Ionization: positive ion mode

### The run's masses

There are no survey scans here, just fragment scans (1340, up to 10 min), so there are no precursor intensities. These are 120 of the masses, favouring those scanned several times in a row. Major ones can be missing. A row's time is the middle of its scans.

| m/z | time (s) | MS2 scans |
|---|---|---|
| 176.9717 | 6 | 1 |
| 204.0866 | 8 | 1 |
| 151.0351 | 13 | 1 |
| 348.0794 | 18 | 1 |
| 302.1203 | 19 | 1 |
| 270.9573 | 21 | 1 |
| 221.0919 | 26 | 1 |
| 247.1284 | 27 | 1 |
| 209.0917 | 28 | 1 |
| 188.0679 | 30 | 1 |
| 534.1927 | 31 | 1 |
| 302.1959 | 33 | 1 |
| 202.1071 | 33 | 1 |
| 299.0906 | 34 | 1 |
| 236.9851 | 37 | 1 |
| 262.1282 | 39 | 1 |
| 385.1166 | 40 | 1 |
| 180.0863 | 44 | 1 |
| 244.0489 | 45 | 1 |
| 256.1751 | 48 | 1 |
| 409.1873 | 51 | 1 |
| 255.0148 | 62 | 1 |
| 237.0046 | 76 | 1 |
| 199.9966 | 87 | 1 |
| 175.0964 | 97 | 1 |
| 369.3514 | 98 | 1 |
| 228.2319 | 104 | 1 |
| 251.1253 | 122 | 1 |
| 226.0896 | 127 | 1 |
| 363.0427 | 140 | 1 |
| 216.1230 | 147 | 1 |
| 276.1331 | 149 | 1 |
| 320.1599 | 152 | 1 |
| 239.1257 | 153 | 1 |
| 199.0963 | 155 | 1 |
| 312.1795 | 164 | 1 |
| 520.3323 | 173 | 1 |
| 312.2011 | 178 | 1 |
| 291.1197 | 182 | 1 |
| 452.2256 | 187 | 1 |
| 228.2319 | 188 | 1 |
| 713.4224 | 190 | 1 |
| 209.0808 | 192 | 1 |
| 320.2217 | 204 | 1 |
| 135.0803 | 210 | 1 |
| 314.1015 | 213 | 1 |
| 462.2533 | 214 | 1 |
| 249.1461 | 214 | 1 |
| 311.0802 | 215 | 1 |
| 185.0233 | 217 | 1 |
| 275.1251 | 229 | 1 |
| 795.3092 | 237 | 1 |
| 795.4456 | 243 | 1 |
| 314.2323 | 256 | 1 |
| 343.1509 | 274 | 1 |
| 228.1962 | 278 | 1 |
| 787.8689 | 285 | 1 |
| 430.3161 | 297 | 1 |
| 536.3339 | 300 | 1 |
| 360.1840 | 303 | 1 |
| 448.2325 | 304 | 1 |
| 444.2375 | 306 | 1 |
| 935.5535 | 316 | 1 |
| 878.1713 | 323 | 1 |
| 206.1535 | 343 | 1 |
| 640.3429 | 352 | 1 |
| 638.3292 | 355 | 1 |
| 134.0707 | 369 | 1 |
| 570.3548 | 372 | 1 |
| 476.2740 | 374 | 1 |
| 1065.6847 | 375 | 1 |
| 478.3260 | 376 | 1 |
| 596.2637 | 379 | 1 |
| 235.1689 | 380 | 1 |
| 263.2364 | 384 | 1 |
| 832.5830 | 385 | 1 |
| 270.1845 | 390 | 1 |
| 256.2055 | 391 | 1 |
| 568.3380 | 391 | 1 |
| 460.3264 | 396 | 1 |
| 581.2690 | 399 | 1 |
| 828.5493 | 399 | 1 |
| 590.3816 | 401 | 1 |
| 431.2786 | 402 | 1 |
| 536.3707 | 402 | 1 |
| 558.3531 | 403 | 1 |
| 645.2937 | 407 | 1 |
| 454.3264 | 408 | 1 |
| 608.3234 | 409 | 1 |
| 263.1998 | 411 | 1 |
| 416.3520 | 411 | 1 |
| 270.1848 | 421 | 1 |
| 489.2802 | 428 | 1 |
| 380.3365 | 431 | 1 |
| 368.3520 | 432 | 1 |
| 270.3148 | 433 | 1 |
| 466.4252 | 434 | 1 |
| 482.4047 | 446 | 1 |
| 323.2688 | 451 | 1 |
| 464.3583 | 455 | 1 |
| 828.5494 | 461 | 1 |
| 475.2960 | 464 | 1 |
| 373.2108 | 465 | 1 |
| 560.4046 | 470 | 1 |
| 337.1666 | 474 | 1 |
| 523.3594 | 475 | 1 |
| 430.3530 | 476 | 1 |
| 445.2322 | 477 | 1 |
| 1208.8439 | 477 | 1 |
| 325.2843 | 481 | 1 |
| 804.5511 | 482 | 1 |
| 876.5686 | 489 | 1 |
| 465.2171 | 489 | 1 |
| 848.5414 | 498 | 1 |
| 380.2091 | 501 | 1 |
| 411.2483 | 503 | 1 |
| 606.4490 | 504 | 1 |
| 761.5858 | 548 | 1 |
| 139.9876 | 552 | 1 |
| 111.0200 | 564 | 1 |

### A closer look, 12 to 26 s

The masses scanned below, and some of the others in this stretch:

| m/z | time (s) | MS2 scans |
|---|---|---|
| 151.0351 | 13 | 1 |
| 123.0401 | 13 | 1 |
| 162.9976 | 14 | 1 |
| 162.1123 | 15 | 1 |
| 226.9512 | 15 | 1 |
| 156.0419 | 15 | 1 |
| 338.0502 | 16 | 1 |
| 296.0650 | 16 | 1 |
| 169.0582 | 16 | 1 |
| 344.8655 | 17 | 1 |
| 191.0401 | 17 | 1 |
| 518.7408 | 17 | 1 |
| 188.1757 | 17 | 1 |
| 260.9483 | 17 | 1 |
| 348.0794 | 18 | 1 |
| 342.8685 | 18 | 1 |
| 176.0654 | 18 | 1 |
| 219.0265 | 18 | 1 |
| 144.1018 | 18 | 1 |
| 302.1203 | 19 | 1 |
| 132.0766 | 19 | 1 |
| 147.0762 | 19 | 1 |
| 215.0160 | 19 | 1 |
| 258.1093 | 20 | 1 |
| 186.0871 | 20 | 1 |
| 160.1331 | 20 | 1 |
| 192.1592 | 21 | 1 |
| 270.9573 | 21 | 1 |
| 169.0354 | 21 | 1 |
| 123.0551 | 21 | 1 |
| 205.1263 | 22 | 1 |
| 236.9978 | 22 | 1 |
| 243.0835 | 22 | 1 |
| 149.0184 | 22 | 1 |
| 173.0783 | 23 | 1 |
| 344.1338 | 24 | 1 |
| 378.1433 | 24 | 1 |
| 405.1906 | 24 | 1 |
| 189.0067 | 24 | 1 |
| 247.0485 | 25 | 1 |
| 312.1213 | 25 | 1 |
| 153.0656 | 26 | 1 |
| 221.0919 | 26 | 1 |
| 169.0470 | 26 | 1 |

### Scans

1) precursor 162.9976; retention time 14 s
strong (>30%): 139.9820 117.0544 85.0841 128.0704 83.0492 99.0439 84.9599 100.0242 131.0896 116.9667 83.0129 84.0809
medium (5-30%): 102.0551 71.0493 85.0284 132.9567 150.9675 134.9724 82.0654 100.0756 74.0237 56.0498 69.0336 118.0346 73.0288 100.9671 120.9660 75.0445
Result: Reads as inorganic or metal-containing ion. A better scan would help confirm this. Estimated probability 0.78.

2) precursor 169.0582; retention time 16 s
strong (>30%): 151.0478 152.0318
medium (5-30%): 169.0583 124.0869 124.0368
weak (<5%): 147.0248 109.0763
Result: Likely Glutamine, NC(=O)CCC(N)C(=O)O (C5H10N2O3, [M+Na]+). Estimated probability 0.82. Class: Carboxylic acids and derivatives.
Chance of each structure for C5H10N2O3 [M+Na]+:
  Glutamine, NC(=O)CCC(N)C(=O)O: 82%
  not listed: 18%
Peak formulas, by exact mass:
  124.0368 C4H7NNaO2+ loss of CH3NO
  151.0478 C5H8N2NaO2+ loss of H2O
  152.0318 C5H7NNaO3+ loss of NH3
  169.0583 precursor

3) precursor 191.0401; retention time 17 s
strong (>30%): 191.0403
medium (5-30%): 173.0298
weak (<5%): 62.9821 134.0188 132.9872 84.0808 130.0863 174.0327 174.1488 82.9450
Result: Appears at about the same time as scan 2, and together they fit one molecule, C5H10N2O3, as [M+Na]+ there and [M+2Na-H]+ here. Without that clue: Losses from the precursor: H2O to 173.0298.

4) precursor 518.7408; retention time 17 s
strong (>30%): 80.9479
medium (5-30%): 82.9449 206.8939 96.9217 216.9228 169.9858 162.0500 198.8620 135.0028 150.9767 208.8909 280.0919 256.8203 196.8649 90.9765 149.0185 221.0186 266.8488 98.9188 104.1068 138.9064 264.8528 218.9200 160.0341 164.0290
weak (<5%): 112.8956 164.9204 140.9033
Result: Reads as inorganic or metal-containing ion. Estimated probability 0.80.

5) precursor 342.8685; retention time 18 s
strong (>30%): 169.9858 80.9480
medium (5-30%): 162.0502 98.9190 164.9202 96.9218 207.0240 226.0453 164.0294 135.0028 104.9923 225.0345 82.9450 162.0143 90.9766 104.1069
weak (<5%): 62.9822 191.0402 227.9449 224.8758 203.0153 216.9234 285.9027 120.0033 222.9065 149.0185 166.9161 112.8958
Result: Reads as inorganic or metal-containing ion. A better scan would help confirm this. Estimated probability 0.78.

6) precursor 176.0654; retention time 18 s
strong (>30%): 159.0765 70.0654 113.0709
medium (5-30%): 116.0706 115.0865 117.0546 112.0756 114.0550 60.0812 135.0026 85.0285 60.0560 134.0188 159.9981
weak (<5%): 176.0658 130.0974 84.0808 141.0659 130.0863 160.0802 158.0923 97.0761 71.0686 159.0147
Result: Fragments with one fitting formula: 113.0709 C5H9N2O+.

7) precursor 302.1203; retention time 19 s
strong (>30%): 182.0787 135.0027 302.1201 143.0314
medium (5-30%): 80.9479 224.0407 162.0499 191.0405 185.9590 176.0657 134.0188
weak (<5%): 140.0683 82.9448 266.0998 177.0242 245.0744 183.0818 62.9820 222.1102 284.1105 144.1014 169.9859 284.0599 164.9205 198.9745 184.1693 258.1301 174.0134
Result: Likely CC(C)C(NC(C=O)C(O)C(O)C(O)CO)C(=O)O or a close isomer (C11H21NO7, [M+Na]+). A better scan would help confirm this. Estimated probability 0.79.
Chance of each structure for C11H21NO7 [M+Na]+:
  CC(C)C(NC(C=O)C(O)C(O)C(O)CO)C(=O)O: 32%
  not listed: 68%
Peak formulas, by exact mass:
  140.0683 C5H11NNaO2+
  143.0314 C4H8NaO4+
  182.0787 C7H13NNaO3+
  302.1201 precursor

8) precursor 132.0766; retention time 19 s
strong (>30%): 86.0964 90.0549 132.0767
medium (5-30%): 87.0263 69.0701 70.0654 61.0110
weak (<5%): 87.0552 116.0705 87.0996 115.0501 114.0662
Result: Likely Creatine, CN(CC(=O)O)C(=N)N (C4H9N3O2, [M+H]+).

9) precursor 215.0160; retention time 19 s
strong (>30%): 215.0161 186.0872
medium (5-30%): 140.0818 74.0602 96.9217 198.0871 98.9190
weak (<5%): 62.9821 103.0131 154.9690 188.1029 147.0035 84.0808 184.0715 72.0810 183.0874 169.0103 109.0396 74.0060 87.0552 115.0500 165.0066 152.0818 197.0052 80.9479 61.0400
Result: Tentative composition C6H8NaO7+.

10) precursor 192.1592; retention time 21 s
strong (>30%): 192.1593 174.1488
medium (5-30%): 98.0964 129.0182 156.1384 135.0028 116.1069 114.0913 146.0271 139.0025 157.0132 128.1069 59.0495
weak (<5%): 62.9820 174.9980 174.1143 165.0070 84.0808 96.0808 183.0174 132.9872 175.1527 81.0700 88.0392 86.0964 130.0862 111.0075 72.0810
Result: Tentatively Triisopropanolamine, CC(O)CN(CC(C)O)CC(C)O or a related isomer (C9H21NO3, [M+H]+). Estimated probability 0.57.
Chance of each structure for C9H21NO3 [M+H]+:
  Triisopropanolamine, CC(O)CN(CC(C)O)CC(C)O: 48%
  not listed: 52%
Peak formulas, by exact mass:
  59.0495 C3H7O+
  84.0808 C5H10N+
  96.0808 C6H10N+
  98.0964 C6H12N+
  114.0913 C6H12NO+
  116.1069 C6H14NO+ loss of C3H8O2
  128.1069 C7H14NO+
  156.1384 C9H18NO+ loss of 2 H2O
  174.1488 C9H20NO2+ loss of H2O
  192.1593 precursor

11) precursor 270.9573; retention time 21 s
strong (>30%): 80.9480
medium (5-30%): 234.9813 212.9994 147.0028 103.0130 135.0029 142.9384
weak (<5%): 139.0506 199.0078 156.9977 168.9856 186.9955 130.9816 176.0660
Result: Reads as inorganic or metal-containing ion. Estimated probability 0.80.

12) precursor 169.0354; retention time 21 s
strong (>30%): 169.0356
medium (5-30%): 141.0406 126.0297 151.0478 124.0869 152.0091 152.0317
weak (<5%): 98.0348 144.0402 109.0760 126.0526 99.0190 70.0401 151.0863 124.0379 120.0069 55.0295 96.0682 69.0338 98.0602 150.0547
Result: Likely Uric acid, O=c1[nH]c(=O)c2[nH]c(O)nc2[nH]1 (C5H4N4O3, [M+H]+). Estimated probability 0.77. Class: Imidazopyrimidines.
Chance of each structure for C5H4N4O3 [M+H]+:
  Uric acid, O=c1[nH]c(=O)c2[nH]c(O)nc2[nH]1: 77%
  2,4-dihydro-1H-pyrazolo[4,3-d]pyrimidine-3,5,7-trione, O=c1[nH]c(=O)c2[nH][nH]c(=O)c2[nH]1: 5%
  not listed: 18%
Peak formulas, by exact mass:
  98.0348 C3H4N3O+ loss of C2HNO2
  99.0190 C3H3N2O2+ loss of C2H2N2O
  126.0297 C4H4N3O2+ loss of HNCO
  141.0406 C4H5N4O2+ loss of CO
  169.0356 precursor

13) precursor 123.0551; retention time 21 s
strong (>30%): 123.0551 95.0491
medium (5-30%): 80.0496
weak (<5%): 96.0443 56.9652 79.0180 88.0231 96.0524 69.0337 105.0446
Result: Composition C6H7N2O+; not identified further.

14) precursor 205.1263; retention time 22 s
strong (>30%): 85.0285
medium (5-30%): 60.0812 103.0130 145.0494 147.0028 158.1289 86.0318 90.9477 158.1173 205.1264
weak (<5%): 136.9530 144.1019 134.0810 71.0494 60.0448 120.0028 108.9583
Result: Composition C9H18NO4+; not identified further. Estimated probability 0.98. Class: Carboxylic acids and derivatives. What was isolated is the M+1 isotope of that ion.

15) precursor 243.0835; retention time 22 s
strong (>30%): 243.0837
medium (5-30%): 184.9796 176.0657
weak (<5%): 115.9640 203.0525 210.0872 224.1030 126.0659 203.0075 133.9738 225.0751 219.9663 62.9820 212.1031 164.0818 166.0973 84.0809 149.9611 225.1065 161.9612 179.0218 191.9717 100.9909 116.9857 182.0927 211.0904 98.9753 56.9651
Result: Fragments with one fitting formula: 166.0973 C8H12N3O+, 126.0659 C5H8N3O+, 84.0809 C5H10N+.

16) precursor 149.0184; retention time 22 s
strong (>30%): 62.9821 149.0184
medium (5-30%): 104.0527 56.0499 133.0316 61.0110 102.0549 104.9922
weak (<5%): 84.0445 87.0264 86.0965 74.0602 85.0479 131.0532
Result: Unknown.

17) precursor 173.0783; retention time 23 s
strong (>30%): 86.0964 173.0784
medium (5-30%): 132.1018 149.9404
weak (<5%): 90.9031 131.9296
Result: Reads as inorganic or metal-containing ion. A better scan would help confirm this. Estimated probability 0.78.

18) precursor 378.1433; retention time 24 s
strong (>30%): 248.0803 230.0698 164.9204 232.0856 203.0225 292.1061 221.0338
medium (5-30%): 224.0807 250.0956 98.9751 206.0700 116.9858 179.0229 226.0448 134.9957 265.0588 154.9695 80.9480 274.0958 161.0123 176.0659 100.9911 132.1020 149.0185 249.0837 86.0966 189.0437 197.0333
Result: Losses from the precursor: C6H10O4 to 232.0856. Fragments with one fitting formula: 132.1020 C6H14NO2+, 86.0966 C5H12N+.

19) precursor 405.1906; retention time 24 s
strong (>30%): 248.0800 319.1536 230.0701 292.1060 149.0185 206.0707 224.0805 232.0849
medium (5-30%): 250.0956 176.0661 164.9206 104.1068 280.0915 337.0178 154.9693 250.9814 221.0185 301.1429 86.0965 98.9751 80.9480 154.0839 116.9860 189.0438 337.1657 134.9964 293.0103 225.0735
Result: Fragments with one fitting formula: 104.1068 C5H14NO+, 86.0965 C5H12N+. Often a marker: 104.1068 (choline); isomers are possible.

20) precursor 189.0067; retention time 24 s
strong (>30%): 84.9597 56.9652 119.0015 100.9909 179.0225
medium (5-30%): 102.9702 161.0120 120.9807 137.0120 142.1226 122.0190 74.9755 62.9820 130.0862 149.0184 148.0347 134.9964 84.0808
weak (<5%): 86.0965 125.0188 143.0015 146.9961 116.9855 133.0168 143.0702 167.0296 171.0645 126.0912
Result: Reads as calcium adduct ion (CaC5H9O5+). Estimated probability 0.97.

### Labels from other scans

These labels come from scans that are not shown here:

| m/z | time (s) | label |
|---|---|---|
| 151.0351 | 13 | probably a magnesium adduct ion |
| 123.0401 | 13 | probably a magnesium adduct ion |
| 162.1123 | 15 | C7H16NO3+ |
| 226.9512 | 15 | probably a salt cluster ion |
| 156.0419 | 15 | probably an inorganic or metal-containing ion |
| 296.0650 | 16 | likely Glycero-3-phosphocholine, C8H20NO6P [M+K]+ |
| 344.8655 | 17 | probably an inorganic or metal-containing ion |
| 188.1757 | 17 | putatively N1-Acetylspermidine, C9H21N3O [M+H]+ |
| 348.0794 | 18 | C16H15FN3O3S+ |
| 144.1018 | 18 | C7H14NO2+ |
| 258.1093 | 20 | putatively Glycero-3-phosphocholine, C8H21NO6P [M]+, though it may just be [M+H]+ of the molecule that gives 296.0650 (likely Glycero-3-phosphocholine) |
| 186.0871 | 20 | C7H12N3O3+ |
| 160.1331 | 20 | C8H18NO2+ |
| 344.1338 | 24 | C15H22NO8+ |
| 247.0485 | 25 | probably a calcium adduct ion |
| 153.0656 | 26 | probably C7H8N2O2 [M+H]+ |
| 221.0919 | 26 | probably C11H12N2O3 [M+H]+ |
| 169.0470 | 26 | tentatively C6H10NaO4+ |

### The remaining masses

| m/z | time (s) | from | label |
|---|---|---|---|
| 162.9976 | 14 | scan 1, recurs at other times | probably an inorganic or metal-containing ion (perhaps background, or a peak's tail) |
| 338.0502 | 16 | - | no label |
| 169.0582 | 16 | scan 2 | likely Glutamine, C5H10N2O3 [M+Na]+ |
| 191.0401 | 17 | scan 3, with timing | probably [M+2Na-H]+ of the molecule that gives 169.0582 (likely Glutamine) |
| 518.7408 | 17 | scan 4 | probably an inorganic or metal-containing ion |
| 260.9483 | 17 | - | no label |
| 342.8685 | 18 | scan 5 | probably an inorganic or metal-containing ion |
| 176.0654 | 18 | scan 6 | no label |
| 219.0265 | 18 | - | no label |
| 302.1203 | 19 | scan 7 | likely CC(C)C(NC(C=O)C(O)C(O)C(O)CO)C(=O)O or an isomer, C11H21NO7 [M+Na]+ |
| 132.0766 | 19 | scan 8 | likely Creatine, C4H9N3O2 [M+H]+ |
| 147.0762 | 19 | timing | probably [M+H]+ of the molecule that gives 169.0582 (likely Glutamine) |
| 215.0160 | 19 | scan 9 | tentatively C6H8NaO7+ |
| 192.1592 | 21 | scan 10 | tentatively Triisopropanolamine or an isomer, C9H21NO3 [M+H]+, usually a lab contaminant |
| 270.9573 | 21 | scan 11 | probably an inorganic or metal-containing ion |
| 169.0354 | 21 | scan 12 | likely Uric acid, C5H4N4O3 [M+H]+ |
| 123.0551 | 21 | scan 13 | probably C6H7N2O+ |
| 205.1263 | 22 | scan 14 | perhaps an isotope peak of C9H18NO4+ |
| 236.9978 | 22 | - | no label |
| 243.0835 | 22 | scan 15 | no label |
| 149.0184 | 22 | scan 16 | no label |
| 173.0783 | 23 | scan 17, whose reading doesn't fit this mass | no label |
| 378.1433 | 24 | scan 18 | no label |
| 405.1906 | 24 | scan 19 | no label |
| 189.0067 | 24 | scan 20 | probably a calcium adduct ion |
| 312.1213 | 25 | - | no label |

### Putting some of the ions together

- At 16 s, 3 masses probably come from one molecule, likely Glutamine (C5H10N2O3): 169.0582 [M+Na]+, 147.0762 [M+H]+ and 191.0401 [M+2Na-H]+.